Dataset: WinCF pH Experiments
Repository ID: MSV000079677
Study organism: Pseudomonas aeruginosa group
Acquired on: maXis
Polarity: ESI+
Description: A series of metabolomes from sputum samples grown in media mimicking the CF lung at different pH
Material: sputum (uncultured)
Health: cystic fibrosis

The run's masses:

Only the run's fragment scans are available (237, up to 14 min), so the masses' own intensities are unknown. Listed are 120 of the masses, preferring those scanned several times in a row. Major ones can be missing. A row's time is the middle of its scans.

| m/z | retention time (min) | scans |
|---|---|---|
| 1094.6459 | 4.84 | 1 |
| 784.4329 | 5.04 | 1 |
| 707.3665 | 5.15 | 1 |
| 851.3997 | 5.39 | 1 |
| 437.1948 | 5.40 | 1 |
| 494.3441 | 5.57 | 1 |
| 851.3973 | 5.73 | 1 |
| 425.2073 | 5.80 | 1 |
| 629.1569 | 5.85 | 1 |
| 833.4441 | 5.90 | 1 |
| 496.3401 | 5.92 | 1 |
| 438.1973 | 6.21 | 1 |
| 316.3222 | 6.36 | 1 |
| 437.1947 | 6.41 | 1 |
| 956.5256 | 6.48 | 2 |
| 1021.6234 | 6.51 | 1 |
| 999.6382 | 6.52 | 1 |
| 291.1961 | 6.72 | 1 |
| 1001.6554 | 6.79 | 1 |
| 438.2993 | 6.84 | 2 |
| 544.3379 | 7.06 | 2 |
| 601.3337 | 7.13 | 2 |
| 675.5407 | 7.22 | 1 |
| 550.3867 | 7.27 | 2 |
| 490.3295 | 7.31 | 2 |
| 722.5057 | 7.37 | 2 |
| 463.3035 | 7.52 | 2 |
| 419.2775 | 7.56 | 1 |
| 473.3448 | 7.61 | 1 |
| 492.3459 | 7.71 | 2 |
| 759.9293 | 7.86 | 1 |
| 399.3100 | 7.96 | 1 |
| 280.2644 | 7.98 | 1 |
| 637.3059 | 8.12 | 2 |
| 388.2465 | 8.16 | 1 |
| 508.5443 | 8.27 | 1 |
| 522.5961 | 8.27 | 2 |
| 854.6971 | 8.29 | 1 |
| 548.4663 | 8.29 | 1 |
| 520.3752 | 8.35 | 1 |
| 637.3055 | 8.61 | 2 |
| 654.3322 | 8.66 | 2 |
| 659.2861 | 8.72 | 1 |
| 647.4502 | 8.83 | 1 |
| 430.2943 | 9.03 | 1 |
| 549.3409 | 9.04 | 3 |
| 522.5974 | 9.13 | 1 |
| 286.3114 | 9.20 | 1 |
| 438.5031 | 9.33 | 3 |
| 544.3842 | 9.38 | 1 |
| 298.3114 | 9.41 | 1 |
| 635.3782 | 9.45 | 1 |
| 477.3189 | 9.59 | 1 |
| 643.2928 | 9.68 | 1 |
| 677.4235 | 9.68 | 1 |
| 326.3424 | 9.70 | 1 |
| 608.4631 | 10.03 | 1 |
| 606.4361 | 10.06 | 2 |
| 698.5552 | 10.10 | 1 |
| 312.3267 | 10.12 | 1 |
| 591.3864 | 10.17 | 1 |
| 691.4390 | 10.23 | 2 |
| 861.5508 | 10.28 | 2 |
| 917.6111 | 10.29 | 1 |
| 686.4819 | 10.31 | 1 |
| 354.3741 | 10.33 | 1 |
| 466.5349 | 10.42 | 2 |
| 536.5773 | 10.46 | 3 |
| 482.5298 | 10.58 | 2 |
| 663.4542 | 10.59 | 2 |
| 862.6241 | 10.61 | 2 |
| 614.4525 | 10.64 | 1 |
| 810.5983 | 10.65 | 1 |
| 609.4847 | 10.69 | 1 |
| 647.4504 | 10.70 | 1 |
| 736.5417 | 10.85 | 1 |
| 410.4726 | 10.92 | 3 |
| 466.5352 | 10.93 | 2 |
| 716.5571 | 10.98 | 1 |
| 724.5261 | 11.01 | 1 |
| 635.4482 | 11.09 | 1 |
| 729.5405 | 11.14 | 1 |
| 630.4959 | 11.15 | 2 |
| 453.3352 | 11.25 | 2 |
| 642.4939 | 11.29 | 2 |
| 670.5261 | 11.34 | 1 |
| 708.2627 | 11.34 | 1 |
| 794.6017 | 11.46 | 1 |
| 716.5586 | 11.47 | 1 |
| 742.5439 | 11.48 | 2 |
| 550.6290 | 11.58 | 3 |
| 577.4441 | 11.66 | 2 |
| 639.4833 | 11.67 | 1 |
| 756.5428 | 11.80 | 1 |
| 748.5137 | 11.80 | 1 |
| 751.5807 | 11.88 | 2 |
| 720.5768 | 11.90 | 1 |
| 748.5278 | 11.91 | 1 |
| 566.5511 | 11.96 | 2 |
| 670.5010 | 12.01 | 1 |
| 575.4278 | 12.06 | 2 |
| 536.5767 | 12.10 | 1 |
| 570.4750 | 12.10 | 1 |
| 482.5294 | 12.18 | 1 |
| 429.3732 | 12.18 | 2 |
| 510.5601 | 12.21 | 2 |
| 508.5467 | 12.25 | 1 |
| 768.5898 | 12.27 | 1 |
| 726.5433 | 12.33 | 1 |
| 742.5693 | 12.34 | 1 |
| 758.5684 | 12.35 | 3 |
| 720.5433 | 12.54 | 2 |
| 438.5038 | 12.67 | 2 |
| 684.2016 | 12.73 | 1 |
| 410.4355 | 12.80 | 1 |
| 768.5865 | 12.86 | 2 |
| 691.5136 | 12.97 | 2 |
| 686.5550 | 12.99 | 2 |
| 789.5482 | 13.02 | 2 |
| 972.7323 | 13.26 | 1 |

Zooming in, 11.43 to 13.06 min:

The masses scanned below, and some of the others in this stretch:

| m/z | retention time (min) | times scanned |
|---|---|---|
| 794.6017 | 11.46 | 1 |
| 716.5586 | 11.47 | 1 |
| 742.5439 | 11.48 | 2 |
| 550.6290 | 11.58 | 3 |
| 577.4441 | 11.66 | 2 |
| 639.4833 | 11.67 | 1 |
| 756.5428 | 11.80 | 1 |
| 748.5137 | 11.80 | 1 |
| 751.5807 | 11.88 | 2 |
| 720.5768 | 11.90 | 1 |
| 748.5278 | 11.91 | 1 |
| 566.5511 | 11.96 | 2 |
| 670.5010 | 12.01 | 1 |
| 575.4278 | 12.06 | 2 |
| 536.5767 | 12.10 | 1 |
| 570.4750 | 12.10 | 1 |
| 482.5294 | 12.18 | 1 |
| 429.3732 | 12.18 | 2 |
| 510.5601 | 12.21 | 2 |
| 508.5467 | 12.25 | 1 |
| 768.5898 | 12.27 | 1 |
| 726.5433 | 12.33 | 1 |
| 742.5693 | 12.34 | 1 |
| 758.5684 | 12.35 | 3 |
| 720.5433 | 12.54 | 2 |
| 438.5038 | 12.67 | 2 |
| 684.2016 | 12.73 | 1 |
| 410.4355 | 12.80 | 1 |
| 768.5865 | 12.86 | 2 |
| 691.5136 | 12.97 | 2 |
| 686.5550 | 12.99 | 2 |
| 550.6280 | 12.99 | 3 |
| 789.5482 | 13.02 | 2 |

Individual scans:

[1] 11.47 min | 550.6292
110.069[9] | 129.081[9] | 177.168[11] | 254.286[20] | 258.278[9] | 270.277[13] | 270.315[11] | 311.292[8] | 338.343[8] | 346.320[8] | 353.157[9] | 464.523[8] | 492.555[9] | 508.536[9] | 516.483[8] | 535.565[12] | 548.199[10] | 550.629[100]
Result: Ion formula probably C38H80N+.

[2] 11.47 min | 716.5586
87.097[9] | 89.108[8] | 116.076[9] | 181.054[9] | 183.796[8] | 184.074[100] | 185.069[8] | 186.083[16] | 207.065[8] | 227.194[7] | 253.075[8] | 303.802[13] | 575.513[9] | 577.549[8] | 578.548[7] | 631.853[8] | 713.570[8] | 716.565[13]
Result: [M+H]+ of PC O-32:2, C40H78NO7P (rule-based lipid annotation).
Peak formulas, by exact mass:
716.565 = C40H79NO7P+ precursor
578.548 = C37H72NO3+
575.513 = C34H72O4P+
207.065 = C11H11O4+

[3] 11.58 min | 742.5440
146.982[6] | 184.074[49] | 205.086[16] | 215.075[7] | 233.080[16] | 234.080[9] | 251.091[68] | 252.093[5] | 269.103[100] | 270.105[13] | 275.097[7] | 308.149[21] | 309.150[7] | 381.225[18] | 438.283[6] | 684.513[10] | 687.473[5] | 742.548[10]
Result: Candidate ion formulas, none certain: C39H77NNaO10+ 0.09. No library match.

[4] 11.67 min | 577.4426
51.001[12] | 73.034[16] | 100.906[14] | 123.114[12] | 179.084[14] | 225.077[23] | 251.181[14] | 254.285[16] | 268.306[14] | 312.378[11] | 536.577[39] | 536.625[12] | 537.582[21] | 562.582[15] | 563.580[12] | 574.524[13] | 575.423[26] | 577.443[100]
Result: No formula scored well. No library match.

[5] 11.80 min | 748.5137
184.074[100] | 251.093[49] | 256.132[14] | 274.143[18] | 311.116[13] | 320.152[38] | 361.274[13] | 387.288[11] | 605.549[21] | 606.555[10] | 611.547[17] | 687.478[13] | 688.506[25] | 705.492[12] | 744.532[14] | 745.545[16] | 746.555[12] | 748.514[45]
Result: A weak lead: PS 33:1, C39H74NO10P, [M+H]+.
Peak formulas, by exact mass:
748.514 = C39H75NO10P+ precursor
687.478 = C37H70NO8P+•
387.288 = C25H39O3+
361.274 = C23H37O3+
320.152 = C18H25O3P+•
311.116 = C18H17NO4+•
251.093 = C16H13NO2+•

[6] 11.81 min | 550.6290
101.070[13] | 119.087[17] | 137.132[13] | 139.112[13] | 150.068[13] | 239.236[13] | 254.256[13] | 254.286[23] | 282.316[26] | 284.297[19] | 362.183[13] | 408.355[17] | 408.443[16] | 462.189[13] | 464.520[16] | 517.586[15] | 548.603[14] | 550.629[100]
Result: Ion formula probably C38H80N+. Much of the strong signal is not assigned to this ion.

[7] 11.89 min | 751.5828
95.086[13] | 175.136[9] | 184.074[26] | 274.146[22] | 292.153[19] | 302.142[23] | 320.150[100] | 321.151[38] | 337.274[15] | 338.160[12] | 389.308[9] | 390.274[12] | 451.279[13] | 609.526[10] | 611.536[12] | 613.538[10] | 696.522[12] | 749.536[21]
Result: Small ions: 95.086 C7H11+. Candidate ion formulas, none certain: C43H79N2O8+ 0.22. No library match.

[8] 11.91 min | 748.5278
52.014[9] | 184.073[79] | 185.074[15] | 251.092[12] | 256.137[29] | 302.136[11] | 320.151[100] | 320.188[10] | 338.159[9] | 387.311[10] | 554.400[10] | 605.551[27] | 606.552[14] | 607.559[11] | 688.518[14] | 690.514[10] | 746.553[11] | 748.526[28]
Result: Ion formula probably C43H75NO7P+. Class: Glycerophospholipids.
Peak formulas, by exact mass:
748.526 = C43H75NO7P+ precursor
605.551 = C39H73O4+
554.400 = C31H57NO5P+
320.151 = C18H25O3P+•
302.136 = C10H25NO7P+

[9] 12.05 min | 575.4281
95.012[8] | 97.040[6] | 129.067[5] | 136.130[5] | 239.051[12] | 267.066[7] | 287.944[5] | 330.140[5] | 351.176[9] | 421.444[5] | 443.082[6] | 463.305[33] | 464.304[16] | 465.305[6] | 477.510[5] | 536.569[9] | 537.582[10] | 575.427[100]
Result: Ion formula probably C33H60NaO6+. This scan alone may not settle the call.

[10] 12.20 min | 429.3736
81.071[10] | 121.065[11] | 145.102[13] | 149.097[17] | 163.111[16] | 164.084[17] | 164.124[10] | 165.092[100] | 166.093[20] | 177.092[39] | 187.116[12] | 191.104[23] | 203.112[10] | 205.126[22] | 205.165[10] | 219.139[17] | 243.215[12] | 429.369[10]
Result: The ion is C29H49O2+. This scan alone may not settle the call.

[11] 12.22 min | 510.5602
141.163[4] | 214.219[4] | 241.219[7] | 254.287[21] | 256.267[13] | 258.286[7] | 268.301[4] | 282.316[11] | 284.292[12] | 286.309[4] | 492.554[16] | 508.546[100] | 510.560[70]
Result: Ion formula probably C34H72NO+. This scan alone may not settle the call.

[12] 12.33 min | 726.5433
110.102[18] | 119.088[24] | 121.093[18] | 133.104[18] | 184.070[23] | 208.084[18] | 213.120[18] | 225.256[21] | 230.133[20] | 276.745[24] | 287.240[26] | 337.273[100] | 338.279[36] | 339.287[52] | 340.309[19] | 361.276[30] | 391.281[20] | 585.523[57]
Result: The ion is C41H77NO7P+. Class: Glycerophospholipids.
Peak formulas, by exact mass:
585.523 = C39H69O3+
391.281 = C24H39O4+
361.276 = C26H35N+•
339.287 = C21H39O3+
337.273 = C21H37O3+
225.256 = C16H33+

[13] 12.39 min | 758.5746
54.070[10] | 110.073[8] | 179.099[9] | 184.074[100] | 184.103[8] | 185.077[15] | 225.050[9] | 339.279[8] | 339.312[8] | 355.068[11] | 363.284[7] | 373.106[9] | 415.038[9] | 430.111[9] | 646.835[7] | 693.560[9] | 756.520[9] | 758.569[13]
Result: A weak lead: PC 34:2, C42H80NO8P, [M+H]+. This scan alone may not settle the call.

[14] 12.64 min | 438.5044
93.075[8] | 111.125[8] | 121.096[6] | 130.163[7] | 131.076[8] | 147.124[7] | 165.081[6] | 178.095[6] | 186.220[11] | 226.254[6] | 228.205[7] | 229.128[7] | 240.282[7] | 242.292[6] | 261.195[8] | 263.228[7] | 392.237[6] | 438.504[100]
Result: Ion formula probably C30H64N+. This scan alone may not settle the call.

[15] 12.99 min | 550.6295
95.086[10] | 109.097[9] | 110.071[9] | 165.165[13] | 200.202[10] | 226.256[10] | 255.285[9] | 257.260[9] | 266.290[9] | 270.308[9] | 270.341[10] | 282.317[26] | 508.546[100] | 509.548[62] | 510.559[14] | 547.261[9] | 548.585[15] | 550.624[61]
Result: Ion formula probably C38H80N+. Much of the strong signal is not assigned to this ion.

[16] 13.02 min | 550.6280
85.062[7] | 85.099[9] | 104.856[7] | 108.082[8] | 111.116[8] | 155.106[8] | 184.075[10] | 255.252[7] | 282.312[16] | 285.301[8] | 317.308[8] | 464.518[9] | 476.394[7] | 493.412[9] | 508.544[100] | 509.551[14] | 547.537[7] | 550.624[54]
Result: Ion formula probably C38H80N+. Much of the strong signal is not assigned to this ion.

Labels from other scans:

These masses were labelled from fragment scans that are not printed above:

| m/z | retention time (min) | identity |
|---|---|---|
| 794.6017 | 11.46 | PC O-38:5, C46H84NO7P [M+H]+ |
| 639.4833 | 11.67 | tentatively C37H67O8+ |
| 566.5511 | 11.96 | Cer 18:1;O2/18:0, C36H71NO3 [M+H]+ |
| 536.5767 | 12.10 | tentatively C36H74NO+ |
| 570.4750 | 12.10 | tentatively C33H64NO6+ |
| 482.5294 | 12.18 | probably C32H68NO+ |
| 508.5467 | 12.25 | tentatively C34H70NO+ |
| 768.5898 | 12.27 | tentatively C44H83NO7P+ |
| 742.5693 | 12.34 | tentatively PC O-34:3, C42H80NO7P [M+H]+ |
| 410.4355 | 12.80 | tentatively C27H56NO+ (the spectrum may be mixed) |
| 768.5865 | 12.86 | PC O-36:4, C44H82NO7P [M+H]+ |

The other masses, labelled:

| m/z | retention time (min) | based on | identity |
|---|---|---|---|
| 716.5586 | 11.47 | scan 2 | PC O-32:2, C40H78NO7P [M+H]+ |
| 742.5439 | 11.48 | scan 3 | not assigned |
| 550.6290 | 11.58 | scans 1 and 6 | tentatively C38H80N+ |
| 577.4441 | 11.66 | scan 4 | not assigned |
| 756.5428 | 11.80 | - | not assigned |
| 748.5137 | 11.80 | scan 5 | tentatively PS 33:1, C39H74NO10P [M+H]+ |
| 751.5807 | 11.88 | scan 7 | not assigned |
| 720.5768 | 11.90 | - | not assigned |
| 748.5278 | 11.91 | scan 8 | tentatively C43H75NO7P+ |
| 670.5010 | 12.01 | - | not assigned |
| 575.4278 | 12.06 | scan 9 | tentatively C33H60NaO6+ |
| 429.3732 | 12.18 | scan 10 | probably C29H49O2+ |
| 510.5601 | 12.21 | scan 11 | tentatively C34H72NO+ |
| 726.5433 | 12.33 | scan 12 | C41H77NO7P+ |
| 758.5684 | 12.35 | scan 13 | tentatively PC 34:2, C42H80NO8P [M+H]+ |
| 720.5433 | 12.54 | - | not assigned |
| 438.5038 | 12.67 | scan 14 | tentatively C30H64N+ |
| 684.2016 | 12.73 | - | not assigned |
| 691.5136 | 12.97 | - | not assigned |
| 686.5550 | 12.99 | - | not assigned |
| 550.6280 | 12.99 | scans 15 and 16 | tentatively C38H80N+ (the spectrum may be mixed) |
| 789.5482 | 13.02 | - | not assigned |